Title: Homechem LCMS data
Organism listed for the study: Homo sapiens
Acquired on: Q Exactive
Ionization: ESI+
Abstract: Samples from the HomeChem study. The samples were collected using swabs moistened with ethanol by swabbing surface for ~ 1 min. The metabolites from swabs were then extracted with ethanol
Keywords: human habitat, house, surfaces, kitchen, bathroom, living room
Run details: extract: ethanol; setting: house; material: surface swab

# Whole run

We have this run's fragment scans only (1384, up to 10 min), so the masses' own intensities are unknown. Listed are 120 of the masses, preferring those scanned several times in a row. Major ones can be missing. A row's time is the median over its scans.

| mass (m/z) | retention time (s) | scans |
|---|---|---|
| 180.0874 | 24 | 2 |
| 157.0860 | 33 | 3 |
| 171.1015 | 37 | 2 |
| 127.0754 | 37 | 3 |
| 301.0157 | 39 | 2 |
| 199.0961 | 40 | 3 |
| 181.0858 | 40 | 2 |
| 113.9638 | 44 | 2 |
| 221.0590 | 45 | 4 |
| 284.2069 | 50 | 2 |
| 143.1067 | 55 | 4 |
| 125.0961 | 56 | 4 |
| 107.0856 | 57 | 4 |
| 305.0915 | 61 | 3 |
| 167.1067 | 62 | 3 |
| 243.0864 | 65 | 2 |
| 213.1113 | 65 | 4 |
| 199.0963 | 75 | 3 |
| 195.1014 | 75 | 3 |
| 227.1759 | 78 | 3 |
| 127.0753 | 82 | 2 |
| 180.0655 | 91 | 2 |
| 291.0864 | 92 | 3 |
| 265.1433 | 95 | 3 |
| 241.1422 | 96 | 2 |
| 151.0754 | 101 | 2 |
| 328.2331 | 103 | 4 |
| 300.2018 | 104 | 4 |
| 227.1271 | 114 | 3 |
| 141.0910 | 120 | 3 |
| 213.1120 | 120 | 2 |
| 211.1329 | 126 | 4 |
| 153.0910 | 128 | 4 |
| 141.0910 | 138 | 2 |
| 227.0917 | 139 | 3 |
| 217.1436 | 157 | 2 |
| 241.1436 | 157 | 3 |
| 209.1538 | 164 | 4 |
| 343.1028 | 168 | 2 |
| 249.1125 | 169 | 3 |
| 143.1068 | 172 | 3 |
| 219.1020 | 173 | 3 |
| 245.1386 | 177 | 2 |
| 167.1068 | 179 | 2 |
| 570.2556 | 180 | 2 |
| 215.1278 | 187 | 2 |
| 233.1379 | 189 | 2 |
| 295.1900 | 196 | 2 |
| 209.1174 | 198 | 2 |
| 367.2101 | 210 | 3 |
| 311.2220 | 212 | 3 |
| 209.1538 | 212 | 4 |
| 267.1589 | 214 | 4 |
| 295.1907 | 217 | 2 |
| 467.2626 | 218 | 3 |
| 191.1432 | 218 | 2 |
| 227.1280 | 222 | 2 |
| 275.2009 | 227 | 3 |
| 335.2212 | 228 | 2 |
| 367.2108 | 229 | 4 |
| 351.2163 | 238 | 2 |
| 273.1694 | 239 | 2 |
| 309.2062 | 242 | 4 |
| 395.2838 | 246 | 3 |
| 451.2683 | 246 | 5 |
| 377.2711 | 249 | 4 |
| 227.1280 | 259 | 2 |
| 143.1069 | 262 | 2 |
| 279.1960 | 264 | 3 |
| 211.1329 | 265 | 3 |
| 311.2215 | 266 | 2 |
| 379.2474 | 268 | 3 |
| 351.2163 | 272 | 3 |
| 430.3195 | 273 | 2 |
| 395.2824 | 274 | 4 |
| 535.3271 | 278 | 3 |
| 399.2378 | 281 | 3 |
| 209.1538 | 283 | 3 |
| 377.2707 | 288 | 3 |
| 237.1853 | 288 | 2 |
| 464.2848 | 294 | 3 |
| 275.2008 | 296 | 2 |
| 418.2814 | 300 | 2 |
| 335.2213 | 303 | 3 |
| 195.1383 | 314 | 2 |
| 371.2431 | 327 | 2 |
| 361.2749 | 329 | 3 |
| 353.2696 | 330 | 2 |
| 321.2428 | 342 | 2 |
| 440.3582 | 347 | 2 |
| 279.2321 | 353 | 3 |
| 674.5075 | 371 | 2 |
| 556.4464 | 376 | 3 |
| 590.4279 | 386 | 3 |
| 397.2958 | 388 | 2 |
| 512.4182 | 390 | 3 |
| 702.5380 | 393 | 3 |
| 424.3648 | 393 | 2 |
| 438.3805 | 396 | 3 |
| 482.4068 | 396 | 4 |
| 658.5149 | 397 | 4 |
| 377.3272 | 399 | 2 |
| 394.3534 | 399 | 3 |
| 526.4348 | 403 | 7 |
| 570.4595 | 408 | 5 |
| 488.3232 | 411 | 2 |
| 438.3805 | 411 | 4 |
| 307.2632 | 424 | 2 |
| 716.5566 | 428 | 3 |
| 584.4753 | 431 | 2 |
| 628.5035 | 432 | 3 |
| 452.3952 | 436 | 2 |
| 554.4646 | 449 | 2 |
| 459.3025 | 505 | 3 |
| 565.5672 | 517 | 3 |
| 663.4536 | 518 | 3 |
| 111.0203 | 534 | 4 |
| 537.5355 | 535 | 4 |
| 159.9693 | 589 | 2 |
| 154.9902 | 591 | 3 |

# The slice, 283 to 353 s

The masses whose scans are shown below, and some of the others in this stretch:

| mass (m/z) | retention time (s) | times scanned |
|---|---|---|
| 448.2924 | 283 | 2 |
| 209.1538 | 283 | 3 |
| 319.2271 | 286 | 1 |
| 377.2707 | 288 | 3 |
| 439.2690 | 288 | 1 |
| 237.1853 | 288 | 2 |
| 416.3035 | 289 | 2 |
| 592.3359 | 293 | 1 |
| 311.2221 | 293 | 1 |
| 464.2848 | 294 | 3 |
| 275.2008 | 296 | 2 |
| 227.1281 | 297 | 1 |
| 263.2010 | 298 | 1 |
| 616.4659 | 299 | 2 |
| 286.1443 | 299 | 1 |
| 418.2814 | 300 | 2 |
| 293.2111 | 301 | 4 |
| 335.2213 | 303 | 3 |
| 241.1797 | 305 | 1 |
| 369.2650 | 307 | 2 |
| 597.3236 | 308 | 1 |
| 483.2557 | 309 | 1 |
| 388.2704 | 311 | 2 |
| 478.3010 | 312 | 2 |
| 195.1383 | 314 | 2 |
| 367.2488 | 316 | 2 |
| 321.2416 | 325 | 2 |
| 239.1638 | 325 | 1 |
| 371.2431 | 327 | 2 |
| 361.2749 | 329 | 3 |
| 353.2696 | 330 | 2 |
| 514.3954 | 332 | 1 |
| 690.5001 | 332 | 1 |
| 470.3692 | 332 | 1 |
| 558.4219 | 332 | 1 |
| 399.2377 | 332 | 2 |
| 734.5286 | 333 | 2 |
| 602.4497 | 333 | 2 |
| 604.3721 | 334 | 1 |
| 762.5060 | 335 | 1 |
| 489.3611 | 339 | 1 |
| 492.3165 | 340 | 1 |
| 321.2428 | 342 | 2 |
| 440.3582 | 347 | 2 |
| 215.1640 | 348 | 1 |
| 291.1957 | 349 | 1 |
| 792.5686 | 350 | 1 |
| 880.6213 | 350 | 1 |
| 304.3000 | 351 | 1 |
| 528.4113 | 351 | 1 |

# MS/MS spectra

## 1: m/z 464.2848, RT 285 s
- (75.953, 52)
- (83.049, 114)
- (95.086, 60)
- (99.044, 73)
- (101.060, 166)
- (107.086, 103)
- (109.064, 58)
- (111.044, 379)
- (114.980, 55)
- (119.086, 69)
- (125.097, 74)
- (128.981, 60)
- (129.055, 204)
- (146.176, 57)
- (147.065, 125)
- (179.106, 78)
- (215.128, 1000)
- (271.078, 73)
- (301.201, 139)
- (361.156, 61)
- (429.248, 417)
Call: Likely formula C22H38O9 ([M+NH4]+, ion C22H42NO9+). Confidence 0.97. Likely class: Carboxylic acids and derivatives.
Annotated peaks: m/z 83.049 C5H7O+; m/z 95.086 C7H11+; m/z 99.044 C5H7O2+; m/z 101.060 C5H9O2+; m/z 107.086 C8H11+; m/z 109.064 C7H9O+; m/z 111.044 C6H7O2+; m/z 119.086 C9H11+; m/z 125.097 C8H13O+; m/z 129.055 C6H9O3+; m/z 147.065 C6H11O4+; m/z 179.106 C11H15O2+; m/z 215.128 C11H19O4+; m/z 301.201 C16H29O5+; m/z 429.248 C22H37O8+ (loss of H2O + NH3)

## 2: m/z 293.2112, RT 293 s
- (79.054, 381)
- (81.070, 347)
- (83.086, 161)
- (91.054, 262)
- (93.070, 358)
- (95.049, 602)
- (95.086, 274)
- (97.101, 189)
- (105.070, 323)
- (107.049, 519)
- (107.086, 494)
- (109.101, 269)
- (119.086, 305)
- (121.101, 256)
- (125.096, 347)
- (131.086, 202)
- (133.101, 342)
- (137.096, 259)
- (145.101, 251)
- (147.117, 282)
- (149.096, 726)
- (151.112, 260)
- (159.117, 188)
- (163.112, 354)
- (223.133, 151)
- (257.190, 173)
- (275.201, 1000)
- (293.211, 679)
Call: Composition C18H29O3+; not identified further. Confidence 1.00.
Annotated peaks: m/z 79.054 C6H7+; m/z 81.070 C6H9+; m/z 83.086 C6H11+; m/z 91.054 C7H7+; m/z 93.070 C7H9+; m/z 95.049 C6H7O+; m/z 95.086 C7H11+; m/z 97.101 C7H13+; m/z 105.070 C8H9+; m/z 107.049 C7H7O+; m/z 107.086 C8H11+; m/z 109.101 C8H13+; m/z 119.086 C9H11+; m/z 121.101 C9H13+; m/z 125.096 C8H13O+; m/z 131.086 C10H11+; m/z 133.101 C10H13+; m/z 137.096 C9H13O+; m/z 145.101 C11H13+; m/z 147.117 C11H15+; m/z 149.096 C10H13O+; m/z 151.112 C10H15O+; m/z 159.117 C12H15+; m/z 163.112 C11H15O+; m/z 223.133 C13H19O3+ (loss of C5H10); m/z 257.190 C18H25O+ (loss of 2 H2O); m/z 275.201 C18H27O2+ (loss of H2O); m/z 293.211 C18H29O3+ precursor

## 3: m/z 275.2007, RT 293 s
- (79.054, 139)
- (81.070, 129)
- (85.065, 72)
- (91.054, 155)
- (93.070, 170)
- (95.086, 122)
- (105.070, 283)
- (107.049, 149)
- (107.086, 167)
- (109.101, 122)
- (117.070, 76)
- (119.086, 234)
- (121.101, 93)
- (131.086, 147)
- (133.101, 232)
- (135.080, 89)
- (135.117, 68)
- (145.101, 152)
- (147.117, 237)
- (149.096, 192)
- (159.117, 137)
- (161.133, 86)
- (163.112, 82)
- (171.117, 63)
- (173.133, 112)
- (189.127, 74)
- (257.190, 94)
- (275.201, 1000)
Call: Composition C18H27O2+; not identified further. Confidence 1.00. Likely class: Fatty Acyls.
Annotated peaks: m/z 79.054 C6H7+; m/z 81.070 C6H9+; m/z 85.065 C5H9O+; m/z 91.054 C7H7+; m/z 93.070 C7H9+; m/z 95.086 C7H11+; m/z 105.070 C8H9+; m/z 107.049 C7H7O+; m/z 107.086 C8H11+; m/z 109.101 C8H13+; m/z 117.070 C9H9+; m/z 119.086 C9H11+; m/z 121.101 C9H13+; m/z 131.086 C10H11+; m/z 133.101 C10H13+; m/z 135.080 C9H11O+; m/z 135.117 C10H15+; m/z 145.101 C11H13+; m/z 147.117 C11H15+; m/z 149.096 C10H13O+; m/z 159.117 C12H15+; m/z 161.133 C12H17+; m/z 163.112 C11H15O+; m/z 171.117 C13H15+; m/z 173.133 C13H17+; m/z 189.127 C13H17O+ (loss of C5H10O); m/z 257.190 C18H25O+ (loss of H2O); m/z 275.201 C18H27O2+ precursor

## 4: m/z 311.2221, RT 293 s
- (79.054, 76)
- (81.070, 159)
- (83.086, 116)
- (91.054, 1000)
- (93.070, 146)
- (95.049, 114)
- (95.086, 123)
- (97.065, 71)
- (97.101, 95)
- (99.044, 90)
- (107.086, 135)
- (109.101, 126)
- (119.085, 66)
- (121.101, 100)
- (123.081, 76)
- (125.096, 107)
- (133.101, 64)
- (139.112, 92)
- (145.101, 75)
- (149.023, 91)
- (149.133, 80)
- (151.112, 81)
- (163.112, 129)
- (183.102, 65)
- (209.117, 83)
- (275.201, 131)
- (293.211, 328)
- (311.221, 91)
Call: Composition C18H31O4+; not identified further. Confidence 1.00.
Annotated peaks: m/z 79.054 C6H7+; m/z 81.070 C6H9+; m/z 83.086 C6H11+; m/z 91.054 C7H7+; m/z 93.070 C7H9+; m/z 95.049 C6H7O+; m/z 95.086 C7H11+; m/z 97.065 C6H9O+; m/z 97.101 C7H13+; m/z 99.044 C5H7O2+; m/z 107.086 C8H11+; m/z 109.101 C8H13+; m/z 119.085 C9H11+; m/z 121.101 C9H13+; m/z 123.081 C8H11O+; m/z 125.096 C8H13O+; m/z 133.101 C10H13+; m/z 139.112 C9H15O+; m/z 145.101 C11H13+; m/z 149.133 C11H17+; m/z 151.112 C10H15O+; m/z 163.112 C11H15O+; m/z 183.102 C10H15O3+; m/z 209.117 C12H17O3+; m/z 275.201 C18H27O2+ (loss of 2 H2O); m/z 293.211 C18H29O3+ (loss of H2O); m/z 311.221 C18H31O4+ precursor

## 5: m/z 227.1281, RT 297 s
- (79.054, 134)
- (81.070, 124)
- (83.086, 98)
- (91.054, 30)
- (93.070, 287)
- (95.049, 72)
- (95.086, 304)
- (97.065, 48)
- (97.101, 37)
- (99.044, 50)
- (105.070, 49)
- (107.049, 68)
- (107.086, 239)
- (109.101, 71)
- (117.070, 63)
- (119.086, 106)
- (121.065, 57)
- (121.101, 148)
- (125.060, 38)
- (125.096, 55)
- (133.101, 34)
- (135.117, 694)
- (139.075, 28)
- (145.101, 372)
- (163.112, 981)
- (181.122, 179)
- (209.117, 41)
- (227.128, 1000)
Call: Composition C12H19O4+; not identified further. Confidence 1.00.
Annotated peaks: m/z 79.054 C6H7+; m/z 81.070 C6H9+; m/z 83.086 C6H11+; m/z 93.070 C7H9+; m/z 95.049 C6H7O+; m/z 95.086 C7H11+; m/z 97.065 C6H9O+; m/z 99.044 C5H7O2+; m/z 105.070 C8H9+; m/z 107.049 C7H7O+; m/z 107.086 C8H11+; m/z 109.101 C8H13+; m/z 117.070 C9H9+; m/z 119.086 C9H11+; m/z 121.065 C8H9O+; m/z 121.101 C9H13+; m/z 125.096 C8H13O+; m/z 135.117 C10H15+ (loss of C2H4O4); m/z 145.101 C11H13+; m/z 163.112 C11H15O+ (loss of CH2O2 + H2O); m/z 181.122 C11H17O2+ (loss of CH2O2); m/z 209.117 C12H17O3+ (loss of H2O); m/z 227.128 C12H19O4+ precursor

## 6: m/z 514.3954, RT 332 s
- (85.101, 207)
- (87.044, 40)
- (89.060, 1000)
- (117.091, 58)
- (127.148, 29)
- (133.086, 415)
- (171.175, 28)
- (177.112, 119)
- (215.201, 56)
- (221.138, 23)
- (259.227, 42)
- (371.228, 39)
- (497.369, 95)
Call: [M+NH4]+ of C25H52O9; best candidate, uncertain: CCCCCCCCCOCCOCCOCCOCCOCCOCCOCCOCCO. Confidence 0.65. Likely class: Organooxygen compounds.
Annotated peaks: m/z 85.101 C6H13+; m/z 87.044 C4H7O2+; m/z 89.060 C4H9O2+; m/z 117.091 C6H13O2+; m/z 133.086 C6H13O3+; m/z 177.112 C8H17O4+; m/z 215.201 C13H27O2+; m/z 259.227 C15H31O3+; m/z 497.369 C25H53O9+ (loss of NH3)
Chance of each structure for C25H52O9 [M+NH4]+: CCCCCCCCCOCCOCCOCCOCCOCCOCCOCCOCCO, p=0.65; none of these, p=0.35

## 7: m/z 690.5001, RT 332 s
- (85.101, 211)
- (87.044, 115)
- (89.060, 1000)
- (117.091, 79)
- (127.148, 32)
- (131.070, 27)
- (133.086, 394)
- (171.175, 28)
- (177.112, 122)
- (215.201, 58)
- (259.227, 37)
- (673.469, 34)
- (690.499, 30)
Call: [M+NH4]+ of C33H68O13; best candidate, uncertain: CCCCCCCCCOCCOCCOCCOCCOCCOCCOCCOCCOCCOCCOCCOCCO. Confidence 0.52. Likely class: Organooxygen compounds.
Annotated peaks: m/z 85.101 C6H13+; m/z 87.044 C4H7O2+; m/z 89.060 C4H9O2+; m/z 117.091 C6H13O2+; m/z 133.086 C6H13O3+; m/z 177.112 C8H17O4+; m/z 215.201 C13H27O2+; m/z 690.499 C33H72NO13+ precursor
Chance of each structure for C33H68O13 [M+NH4]+: CCCCCCCCCOCCOCCOCCOCCOCCOCCOCCOCCOCCOCCOCCOCCO, p=0.52; none of these, p=0.48

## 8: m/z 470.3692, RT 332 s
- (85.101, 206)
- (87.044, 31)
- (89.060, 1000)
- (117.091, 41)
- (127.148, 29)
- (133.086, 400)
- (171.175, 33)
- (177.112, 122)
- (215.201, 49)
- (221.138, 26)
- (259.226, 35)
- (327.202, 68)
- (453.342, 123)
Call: [M+NH4]+ of C23H48O8; best candidate, uncertain: CCCCCCCCCOCCOCCOCCOCCOCCOCCOCCO. Confidence 0.62. Likely class: Organooxygen compounds.
Annotated peaks: m/z 85.101 C6H13+; m/z 89.060 C4H9O2+; m/z 117.091 C6H13O2+; m/z 133.086 C6H13O3+; m/z 177.112 C8H17O4+; m/z 215.201 C13H27O2+; m/z 327.202 C14H31O8+; m/z 453.342 C23H49O8+ (loss of NH3)
Chance of each structure for C23H48O8 [M+NH4]+: CCCCCCCCCOCCOCCOCCOCCOCCOCCOCCO, p=0.62; none of these, p=0.38

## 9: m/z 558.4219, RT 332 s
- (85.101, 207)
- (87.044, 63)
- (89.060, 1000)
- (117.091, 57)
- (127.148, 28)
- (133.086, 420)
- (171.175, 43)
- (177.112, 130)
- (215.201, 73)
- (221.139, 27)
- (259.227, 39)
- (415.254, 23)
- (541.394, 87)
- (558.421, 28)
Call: [M+NH4]+ of C27H56O10; best candidate, uncertain: CCCCCCCCCOCCOCCOCCOCCOCCOCCOCCOCCOCCO. Confidence 0.70. Likely class: Organooxygen compounds.
Annotated peaks: m/z 85.101 C6H13+; m/z 87.044 C4H7O2+; m/z 89.060 C4H9O2+; m/z 117.091 C6H13O2+; m/z 133.086 C6H13O3+; m/z 171.175 C11H23O+; m/z 177.112 C8H17O4+; m/z 215.201 C13H27O2+; m/z 541.394 C27H57O10+ (loss of NH3); m/z 558.421 C27H60NO10+ precursor
Chance of each structure for C27H56O10 [M+NH4]+: CCCCCCCCCOCCOCCOCCOCCOCCOCCOCCOCCOCCO, p=0.70; none of these, p=0.30

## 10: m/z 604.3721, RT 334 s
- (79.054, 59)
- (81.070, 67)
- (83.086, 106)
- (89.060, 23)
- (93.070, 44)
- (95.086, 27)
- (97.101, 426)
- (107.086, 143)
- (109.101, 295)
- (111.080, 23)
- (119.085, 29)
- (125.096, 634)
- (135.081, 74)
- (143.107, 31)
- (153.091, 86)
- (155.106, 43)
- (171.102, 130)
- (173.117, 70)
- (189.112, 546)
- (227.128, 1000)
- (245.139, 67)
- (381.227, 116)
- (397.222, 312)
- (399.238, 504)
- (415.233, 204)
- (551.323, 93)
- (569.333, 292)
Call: Ion formula probably C30H54NO11+.
Annotated peaks: m/z 79.054 C6H7+; m/z 81.070 C6H9+; m/z 83.086 C6H11+; m/z 93.070 C7H9+; m/z 97.101 C7H13+; m/z 107.086 C8H11+; m/z 109.101 C8H13+; m/z 125.096 C8H13O+; m/z 135.081 C9H11O+; m/z 153.091 C9H13O2+; m/z 155.106 C9H15O2+; m/z 171.102 C9H15O3+; m/z 173.117 C9H17O3+; m/z 189.112 C9H17O4+; m/z 227.128 C12H19O4+; m/z 245.139 C12H21O5+; m/z 381.227 C21H33O6+; m/z 397.222 C21H33O7+; m/z 399.238 C21H35O7+; m/z 415.233 C21H35O8+; m/z 551.323 C30H47O9+ (loss of 2 H2O + NH3); m/z 569.333 C30H49O10+ (loss of H2O + NH3)

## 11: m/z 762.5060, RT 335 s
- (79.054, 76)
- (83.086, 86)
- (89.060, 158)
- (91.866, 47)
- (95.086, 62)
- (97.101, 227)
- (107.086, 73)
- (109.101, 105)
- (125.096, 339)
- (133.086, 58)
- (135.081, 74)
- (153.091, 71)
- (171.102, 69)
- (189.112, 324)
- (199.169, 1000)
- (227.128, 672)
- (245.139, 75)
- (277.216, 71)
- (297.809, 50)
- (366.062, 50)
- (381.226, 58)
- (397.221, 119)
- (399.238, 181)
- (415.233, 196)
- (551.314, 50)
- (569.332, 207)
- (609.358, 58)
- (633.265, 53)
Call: Low-mass fragments fit 171.102 C9H15O3+, 135.081 C9H11O+, 133.086 C6H13O3+, 125.096 C8H13O+, 109.101 C8H13+, 107.086 C8H11+, 97.101 C7H13+, 95.086 C7H11+, 89.060 C4H9O2+, 83.086 C6H11+, 79.054 C6H7+. Often a marker: 89.060 (polyethylene glycol unit); isomers are possible. No formula scored well. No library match.

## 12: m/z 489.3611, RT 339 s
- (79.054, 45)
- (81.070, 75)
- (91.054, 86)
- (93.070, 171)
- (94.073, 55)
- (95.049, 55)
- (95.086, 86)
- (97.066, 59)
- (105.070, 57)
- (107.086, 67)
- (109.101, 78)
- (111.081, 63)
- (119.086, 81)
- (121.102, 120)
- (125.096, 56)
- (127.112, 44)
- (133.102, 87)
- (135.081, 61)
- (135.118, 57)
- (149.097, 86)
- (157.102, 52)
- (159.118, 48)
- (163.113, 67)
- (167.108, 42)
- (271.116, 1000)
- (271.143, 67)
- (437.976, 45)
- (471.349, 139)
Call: Losses from the precursor: H2O to 471.349. Low-mass fragments fit 157.102 C12H13+, 135.118 C10H15+, 135.081 C9H11O+, 133.102 C10H13+, 125.096 C8H13O+, 121.102 C9H13+, 119.086 C9H11+, 111.081 C7H11O+, 109.101 C8H13+, 107.086 C8H11+, 105.070 C8H9+, 95.086 C7H11+, 95.049 C6H7O+, 93.070 C7H9+, 91.054 C7H7+, 81.070 C6H9+. No formula scored well. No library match.

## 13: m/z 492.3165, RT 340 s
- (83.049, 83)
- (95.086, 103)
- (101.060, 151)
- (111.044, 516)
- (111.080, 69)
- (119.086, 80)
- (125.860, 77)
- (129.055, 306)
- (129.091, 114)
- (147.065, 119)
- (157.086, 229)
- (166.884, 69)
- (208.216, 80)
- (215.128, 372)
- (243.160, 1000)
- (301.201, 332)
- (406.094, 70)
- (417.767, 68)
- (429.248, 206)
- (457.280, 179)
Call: Likely formula C24H42O9 ([M+NH4]+, ion C24H46NO9+). This scan alone may not settle the call. Confidence 0.73.
Annotated peaks: m/z 83.049 C5H7O+; m/z 95.086 C7H11+; m/z 101.060 C5H9O2+; m/z 111.044 C6H7O2+; m/z 111.080 C7H11O+; m/z 119.086 C9H11+; m/z 129.055 C6H9O3+; m/z 129.091 C7H13O2+; m/z 147.065 C6H11O4+; m/z 157.086 C8H13O3+; m/z 215.128 C11H19O4+; m/z 243.160 C13H23O4+; m/z 301.201 C16H29O5+; m/z 429.248 C22H37O8+; m/z 457.280 C24H41O8+ (loss of H2O + NH3)

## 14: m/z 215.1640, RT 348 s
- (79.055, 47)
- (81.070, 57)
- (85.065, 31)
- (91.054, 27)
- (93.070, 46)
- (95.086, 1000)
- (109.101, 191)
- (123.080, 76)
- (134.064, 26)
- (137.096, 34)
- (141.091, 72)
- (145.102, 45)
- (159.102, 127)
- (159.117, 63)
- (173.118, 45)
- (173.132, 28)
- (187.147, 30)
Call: Likely formula C12H22O3 ([M+H]+, ion C12H23O3+). Confidence 0.89.
Annotated peaks: m/z 79.055 C6H7+; m/z 81.070 C6H9+; m/z 93.070 C7H9+; m/z 95.086 C7H11+; m/z 109.101 C8H13+; m/z 141.091 C8H13O2+ (loss of C4H10O); m/z 145.102 C11H13+; m/z 159.102 C8H15O3+ (loss of C4H8); m/z 173.118 C9H17O3+ (loss of C3H6)
Chance of each structure for C12H22O3 [M+H]+: propyl 9-oxononanoate, CCCOC(=O)CCCCCCCC=O, p=0.08; propyl 8-oxononanoate, CCCOC(=O)CCCCCCC(C)=O, p=0.05; none of these, p=0.87

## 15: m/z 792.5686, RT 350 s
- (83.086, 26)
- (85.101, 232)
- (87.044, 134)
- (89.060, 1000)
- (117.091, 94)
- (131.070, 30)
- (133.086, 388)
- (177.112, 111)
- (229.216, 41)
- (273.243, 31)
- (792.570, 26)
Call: Tentatively CCCCCCCCCCOCCOCCOCCOCCOCCOCCOCCOCCOCCOCCOCCOCCOCCOCCO or a related isomer (C38H78O15, [M+NH4]+). Confidence 0.69. Likely class: Organooxygen compounds.
Annotated peaks: m/z 85.101 C6H13+; m/z 87.044 C4H7O2+; m/z 89.060 C4H9O2+; m/z 117.091 C6H13O2+; m/z 133.086 C6H13O3+; m/z 177.112 C8H17O4+; m/z 229.216 C14H29O2+; m/z 792.570 C38H82NO15+ precursor

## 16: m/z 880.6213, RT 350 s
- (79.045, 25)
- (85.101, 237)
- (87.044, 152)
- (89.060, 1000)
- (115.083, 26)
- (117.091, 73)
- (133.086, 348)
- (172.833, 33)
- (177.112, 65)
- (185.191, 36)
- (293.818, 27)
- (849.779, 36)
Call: Likely formula C42H86O17 ([M+NH4]+, ion C42H90NO17+). Confidence 0.77.
Annotated peaks: m/z 85.101 C6H13+; m/z 87.044 C4H7O2+; m/z 89.060 C4H9O2+; m/z 117.091 C6H13O2+; m/z 133.086 C6H13O3+; m/z 177.112 C8H17O4+
Chance of each structure for C42H86O17 [M+NH4]+: CCCCCCCCCCOCCOCCOCCOCCOCCOCCOCCOCCOCCOCCOCCOCCOCCOCCOCCOCCO, p=0.47; none of these, p=0.53

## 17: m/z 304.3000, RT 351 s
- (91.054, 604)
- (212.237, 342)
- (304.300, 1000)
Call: [M]+ of C21H38N: Benzododecinium, CCCCCCCCCCCC[N+](C)(C)Cc1ccccc1, or an isomer much like it. Confidence 0.97. Likely class: Benzene and substituted derivatives.
Annotated peaks: m/z 91.054 C7H7+; m/z 212.237 C14H30N+ (loss of C7H8); m/z 304.300 C21H38N+ precursor

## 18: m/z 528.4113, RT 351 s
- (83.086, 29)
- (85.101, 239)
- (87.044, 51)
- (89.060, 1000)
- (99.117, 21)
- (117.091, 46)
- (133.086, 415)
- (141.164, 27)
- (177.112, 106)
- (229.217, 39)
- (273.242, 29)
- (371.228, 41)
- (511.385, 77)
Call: Tentatively CCCCCCCCCCOCCOCCOCCOCCOCCOCCOCCOCCO or a related isomer (C26H54O9, [M+NH4]+). Confidence 0.70. Likely class: Organooxygen compounds.
Annotated peaks: m/z 85.101 C6H13+; m/z 87.044 C4H7O2+; m/z 89.060 C4H9O2+; m/z 117.091 C6H13O2+; m/z 133.086 C6H13O3+; m/z 177.112 C8H17O4+; m/z 371.228 C16H35O9+; m/z 511.385 C26H55O9+ (loss of NH3)

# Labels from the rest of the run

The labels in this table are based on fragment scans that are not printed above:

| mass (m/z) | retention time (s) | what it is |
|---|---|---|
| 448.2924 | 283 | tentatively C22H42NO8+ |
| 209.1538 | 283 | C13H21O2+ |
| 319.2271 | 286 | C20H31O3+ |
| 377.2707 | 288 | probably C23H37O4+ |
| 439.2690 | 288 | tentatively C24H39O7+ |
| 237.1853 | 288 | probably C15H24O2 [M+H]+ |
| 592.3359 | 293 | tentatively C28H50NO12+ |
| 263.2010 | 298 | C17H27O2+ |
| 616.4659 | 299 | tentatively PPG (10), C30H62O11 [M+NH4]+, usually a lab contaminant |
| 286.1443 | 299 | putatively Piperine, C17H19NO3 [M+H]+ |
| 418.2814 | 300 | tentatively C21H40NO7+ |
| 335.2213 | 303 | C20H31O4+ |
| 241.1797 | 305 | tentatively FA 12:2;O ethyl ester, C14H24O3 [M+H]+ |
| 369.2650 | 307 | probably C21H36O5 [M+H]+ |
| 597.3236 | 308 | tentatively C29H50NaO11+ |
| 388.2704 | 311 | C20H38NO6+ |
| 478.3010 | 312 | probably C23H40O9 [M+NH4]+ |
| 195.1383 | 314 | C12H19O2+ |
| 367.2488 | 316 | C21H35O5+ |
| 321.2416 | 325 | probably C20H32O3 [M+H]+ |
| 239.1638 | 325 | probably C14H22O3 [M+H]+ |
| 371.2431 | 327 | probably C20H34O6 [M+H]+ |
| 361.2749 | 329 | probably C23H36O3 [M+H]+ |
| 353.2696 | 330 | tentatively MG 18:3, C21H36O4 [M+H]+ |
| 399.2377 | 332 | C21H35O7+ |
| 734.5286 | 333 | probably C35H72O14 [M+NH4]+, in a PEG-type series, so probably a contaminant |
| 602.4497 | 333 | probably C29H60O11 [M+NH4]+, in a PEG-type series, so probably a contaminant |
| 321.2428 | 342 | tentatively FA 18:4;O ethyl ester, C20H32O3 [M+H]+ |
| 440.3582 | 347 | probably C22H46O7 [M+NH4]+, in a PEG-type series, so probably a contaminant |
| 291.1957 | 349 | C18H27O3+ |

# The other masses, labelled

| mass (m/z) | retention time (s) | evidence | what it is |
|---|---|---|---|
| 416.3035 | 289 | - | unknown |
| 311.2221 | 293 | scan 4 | C18H31O4+ |
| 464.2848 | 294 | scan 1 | probably C22H38O9 [M+NH4]+ |
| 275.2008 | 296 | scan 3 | C18H27O2+ |
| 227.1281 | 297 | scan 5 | C12H19O4+ |
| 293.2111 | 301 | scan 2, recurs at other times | C18H29O3+ (perhaps background, or a peak's tail) |
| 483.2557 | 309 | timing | probably [M+Na]+ of the molecule that gives 478.3010 (C23H40O9) |
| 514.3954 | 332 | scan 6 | tentatively CCCCCCCCCOCCOCCOCCOCCOCCOCCOCCOCCO, C25H52O9 [M+NH4]+, usually a lab contaminant |
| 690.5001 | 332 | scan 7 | tentatively CCCCCCCCCOCCOCCOCCOCCOCCOCCOCCOCCOCCOCCOCCOCCO, C33H68O13 [M+NH4]+, usually a lab contaminant |
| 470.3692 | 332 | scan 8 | tentatively CCCCCCCCCOCCOCCOCCOCCOCCOCCOCCO, C23H48O8 [M+NH4]+, usually a lab contaminant |
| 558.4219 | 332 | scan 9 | tentatively CCCCCCCCCOCCOCCOCCOCCOCCOCCOCCOCCOCCO, C27H56O10 [M+NH4]+, usually a lab contaminant |
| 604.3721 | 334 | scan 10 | tentatively C30H54NO11+ |
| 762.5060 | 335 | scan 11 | unknown |
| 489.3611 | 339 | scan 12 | unknown |
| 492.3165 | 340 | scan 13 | probably C24H42O9 [M+NH4]+ |
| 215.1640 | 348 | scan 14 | probably C12H22O3 [M+H]+ |
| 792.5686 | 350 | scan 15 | tentatively CCCCCCCCCCOCCOCCOCCOCCOCCOCCOCCOCCOCCOCCOCCOCCOCCOCCO or an isomer, C38H78O15 [M+NH4]+, usually a lab contaminant |
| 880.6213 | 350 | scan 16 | probably C42H86O17 [M+NH4]+, in a PEG-type series, so probably a contaminant |
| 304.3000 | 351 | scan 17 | Benzododecinium or an isomer, C21H38N [M]+, usually a lab contaminant |
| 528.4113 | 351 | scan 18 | tentatively CCCCCCCCCCOCCOCCOCCOCCOCCOCCOCCOCCO or an isomer, C26H54O9 [M+NH4]+, usually a lab contaminant |

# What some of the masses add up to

- At 312 s, 2 masses probably come from one molecule, C23H40O9: 478.3010 [M+NH4]+ and 483.2557 [M+Na]+.